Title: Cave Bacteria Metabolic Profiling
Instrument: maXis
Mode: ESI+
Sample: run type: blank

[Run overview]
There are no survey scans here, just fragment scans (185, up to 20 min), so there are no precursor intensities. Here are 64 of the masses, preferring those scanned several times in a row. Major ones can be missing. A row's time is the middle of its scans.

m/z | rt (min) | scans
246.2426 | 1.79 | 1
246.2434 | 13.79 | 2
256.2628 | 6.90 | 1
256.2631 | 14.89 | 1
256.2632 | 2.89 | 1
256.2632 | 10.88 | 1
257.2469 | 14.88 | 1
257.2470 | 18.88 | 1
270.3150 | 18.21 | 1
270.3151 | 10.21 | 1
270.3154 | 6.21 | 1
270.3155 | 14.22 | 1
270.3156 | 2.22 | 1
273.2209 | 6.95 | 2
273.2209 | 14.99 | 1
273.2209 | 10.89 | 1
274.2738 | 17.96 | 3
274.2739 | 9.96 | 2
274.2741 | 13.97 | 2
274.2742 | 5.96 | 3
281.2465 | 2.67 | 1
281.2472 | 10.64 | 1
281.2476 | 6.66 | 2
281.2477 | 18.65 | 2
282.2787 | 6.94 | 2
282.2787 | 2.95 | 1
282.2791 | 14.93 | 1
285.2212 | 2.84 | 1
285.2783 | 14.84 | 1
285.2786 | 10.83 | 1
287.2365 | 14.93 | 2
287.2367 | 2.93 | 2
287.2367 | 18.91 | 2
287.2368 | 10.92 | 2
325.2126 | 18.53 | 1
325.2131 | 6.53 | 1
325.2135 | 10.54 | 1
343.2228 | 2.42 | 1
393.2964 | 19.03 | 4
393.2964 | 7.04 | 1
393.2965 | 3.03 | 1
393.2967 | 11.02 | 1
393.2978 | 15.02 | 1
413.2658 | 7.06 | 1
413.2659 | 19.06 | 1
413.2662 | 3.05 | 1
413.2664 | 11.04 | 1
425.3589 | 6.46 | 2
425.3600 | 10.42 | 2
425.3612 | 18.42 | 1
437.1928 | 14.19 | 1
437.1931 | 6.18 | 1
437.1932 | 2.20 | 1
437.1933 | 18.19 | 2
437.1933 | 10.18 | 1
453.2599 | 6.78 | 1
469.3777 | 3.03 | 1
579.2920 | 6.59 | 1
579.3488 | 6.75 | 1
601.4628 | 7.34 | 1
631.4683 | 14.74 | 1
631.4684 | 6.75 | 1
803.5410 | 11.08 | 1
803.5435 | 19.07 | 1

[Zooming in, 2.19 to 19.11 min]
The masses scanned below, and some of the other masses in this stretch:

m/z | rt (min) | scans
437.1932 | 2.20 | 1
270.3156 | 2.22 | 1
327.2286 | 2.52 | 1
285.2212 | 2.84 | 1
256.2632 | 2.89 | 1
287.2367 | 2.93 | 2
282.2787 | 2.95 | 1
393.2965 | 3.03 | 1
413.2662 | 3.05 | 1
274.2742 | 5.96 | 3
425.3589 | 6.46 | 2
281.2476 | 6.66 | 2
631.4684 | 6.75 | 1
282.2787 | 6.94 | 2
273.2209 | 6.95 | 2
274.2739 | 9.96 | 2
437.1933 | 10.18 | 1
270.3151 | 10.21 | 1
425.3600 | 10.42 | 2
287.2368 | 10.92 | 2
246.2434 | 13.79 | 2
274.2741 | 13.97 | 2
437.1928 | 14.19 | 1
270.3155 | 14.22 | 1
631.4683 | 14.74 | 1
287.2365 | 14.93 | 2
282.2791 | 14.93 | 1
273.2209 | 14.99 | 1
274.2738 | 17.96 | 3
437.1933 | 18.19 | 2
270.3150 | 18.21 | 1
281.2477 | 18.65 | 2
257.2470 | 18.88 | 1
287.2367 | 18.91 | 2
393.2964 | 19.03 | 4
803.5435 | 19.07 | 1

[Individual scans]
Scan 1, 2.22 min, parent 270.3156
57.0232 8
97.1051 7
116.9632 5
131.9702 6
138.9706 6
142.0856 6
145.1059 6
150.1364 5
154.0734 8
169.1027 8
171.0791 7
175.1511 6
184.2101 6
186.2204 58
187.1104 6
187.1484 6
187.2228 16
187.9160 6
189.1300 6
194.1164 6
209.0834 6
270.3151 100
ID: Tentative composition C18H40N+.

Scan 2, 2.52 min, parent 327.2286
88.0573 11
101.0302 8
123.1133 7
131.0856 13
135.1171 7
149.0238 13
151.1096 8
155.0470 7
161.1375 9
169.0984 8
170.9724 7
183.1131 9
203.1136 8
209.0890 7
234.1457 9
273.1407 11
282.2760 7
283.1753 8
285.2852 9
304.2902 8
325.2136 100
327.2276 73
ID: Tentative formulas, best first: C17H31N2O4+, score 0.16.

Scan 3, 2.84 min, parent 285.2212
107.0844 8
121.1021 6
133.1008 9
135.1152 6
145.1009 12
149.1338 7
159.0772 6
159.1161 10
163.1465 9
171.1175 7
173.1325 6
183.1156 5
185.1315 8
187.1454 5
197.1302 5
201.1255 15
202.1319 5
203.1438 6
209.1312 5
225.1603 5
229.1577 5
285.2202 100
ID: Tentative composition C20H29O+. Estimated probability 0.85.
Peaks:
285.2202 precursor
229.1577 C16H21O+ (C4H8 lost)
203.1438 C14H19O+ (C6H10 lost)
201.1255 C14H17O+ (C6H12 lost)
185.1315 C14H17+
183.1156 C14H15+
173.1325 C13H17+
171.1175 C13H15+
163.1465 C12H19+
159.1161 C12H15+
149.1338 C11H17+
145.1009 C11H13+
135.1152 C10H15+
133.1008 C10H13+
121.1021 C9H13+
107.0844 C8H11+

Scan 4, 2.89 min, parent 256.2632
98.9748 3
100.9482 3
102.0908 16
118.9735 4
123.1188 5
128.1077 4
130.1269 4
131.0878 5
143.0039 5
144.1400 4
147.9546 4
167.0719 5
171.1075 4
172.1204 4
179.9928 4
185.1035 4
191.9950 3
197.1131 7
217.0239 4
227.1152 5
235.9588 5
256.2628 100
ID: Tentative composition C16H34NO+. A better scan would help confirm this.

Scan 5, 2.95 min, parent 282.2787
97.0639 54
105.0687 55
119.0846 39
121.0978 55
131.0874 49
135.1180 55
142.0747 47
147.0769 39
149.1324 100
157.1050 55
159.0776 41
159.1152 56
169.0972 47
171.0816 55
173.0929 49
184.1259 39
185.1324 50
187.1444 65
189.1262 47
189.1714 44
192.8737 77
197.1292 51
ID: Tentative composition C18H36NO+. Some main peaks are unassigned, so the spectrum may be mixed.

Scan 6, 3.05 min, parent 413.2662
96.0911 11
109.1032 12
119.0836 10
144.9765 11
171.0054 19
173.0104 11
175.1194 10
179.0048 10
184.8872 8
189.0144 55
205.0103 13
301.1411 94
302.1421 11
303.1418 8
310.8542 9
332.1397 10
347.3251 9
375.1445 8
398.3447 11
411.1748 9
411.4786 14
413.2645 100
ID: Tentatively Dioctyl Phthalate, CCCCCCCCOC(=O)c1ccccc1C(=O)OCCCCCCCC or a related isomer (C24H38O4, [M+Na]+). Estimated probability 0.52. Likely class: Benzene and substituted derivatives.
Ranked candidates for C24H38O4 [M+Na]+:
Dioctyl Phthalate, CCCCCCCCOC(=O)c1ccccc1C(=O)OCCCCCCCC (0.32)
Diisooctyl phthalate, CC(C)CCCCCOC(=O)c1ccccc1C(=O)OCCCCCC(C)C (0.24)
CCCCCCC(C)OC(=O)c1ccccc1C(=O)OC(C)CCCCCC (0.06)
bis(2-methylheptyl) benzene-1,2-dicarboxylate, CCCCCC(C)COC(=O)c1ccccc1C(=O)OCC(C)CCCCC (0.03)
something else (0.35)
Peaks:
413.2645 precursor
301.1411 C16H22NaO4+
189.0144 C8H6NaO4+

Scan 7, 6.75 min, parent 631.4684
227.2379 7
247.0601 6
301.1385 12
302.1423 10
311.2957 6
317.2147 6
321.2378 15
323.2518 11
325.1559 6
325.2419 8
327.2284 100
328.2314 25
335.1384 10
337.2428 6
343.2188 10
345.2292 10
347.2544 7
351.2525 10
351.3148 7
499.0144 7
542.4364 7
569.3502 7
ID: Tentative formulas, best first: C37H63N2O6+, score 0.09.

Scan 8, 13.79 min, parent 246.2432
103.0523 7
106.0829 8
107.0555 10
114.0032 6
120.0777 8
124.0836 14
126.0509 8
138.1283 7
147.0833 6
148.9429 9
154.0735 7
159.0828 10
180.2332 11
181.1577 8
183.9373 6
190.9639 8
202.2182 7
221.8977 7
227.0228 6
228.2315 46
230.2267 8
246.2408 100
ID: Tentative composition C14H32NO2+.

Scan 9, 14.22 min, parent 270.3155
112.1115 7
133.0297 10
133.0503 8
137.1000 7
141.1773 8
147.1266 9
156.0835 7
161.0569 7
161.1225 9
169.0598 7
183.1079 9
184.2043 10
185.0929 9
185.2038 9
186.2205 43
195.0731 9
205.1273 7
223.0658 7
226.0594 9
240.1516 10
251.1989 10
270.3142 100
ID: Ion formula C18H40N+; adduct and structure open.

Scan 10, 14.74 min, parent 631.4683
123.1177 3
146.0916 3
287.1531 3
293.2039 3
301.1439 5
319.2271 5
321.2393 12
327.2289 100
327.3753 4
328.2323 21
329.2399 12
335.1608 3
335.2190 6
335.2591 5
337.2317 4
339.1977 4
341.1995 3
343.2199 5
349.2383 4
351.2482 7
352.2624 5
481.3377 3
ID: Tentative formulas, best first: C37H63N2O6+, score 0.08.

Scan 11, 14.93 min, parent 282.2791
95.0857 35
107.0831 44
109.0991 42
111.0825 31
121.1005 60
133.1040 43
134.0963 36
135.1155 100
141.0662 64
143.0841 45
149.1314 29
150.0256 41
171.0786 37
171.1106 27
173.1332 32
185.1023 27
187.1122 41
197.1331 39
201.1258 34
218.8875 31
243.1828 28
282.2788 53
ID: Tentative composition C18H36NO+. Some main peaks are unassigned, so the spectrum may be mixed.

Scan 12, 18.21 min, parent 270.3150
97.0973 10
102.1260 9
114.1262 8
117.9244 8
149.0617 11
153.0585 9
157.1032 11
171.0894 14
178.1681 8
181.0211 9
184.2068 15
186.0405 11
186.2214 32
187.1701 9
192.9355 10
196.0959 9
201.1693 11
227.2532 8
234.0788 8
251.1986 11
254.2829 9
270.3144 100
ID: Tentative composition C18H40N+.

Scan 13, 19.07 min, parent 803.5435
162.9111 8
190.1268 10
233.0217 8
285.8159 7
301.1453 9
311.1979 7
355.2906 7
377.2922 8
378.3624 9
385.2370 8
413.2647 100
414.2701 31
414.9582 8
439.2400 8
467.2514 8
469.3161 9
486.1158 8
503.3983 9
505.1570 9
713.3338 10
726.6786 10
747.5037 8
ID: Tentative composition C48H76NaO8+. Estimated probability 0.81.
Peaks:
503.3983 C28H55O7+
377.2922 C20H41O6+
301.1453 C18H21O4+

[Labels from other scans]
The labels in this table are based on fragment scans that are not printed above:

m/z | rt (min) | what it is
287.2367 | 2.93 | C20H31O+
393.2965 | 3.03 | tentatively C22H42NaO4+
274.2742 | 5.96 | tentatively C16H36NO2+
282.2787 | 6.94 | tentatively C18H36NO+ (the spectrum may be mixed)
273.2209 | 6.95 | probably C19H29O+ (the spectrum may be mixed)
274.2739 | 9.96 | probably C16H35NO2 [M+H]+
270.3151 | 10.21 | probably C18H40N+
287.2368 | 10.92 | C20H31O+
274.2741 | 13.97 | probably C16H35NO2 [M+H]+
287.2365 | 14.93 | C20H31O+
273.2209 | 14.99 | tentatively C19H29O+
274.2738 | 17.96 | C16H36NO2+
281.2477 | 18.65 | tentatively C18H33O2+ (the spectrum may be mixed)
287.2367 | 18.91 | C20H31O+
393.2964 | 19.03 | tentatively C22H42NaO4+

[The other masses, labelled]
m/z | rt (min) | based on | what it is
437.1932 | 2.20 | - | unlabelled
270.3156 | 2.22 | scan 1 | tentatively C18H40N+
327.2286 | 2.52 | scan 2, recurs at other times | unlabelled (perhaps background, or a peak's tail)
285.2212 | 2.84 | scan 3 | tentatively C20H29O+
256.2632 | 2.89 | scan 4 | tentatively C16H34NO+
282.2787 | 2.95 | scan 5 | tentatively C18H36NO+ (the spectrum may be mixed)
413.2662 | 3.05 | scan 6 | tentatively Dioctyl Phthalate or an isomer, C24H38O4 [M+Na]+, usually a lab contaminant
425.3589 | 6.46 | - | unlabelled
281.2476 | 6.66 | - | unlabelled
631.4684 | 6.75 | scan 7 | unlabelled
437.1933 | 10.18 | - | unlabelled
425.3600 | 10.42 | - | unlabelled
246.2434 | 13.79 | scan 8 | tentatively C14H32NO2+
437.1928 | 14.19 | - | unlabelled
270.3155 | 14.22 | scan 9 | probably C18H40N+
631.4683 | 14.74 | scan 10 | unlabelled
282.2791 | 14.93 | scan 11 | tentatively C18H36NO+ (the spectrum may be mixed)
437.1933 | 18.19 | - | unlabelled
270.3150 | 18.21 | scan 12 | tentatively C18H40N+
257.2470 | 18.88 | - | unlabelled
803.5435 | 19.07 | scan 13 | tentatively C48H76NaO8+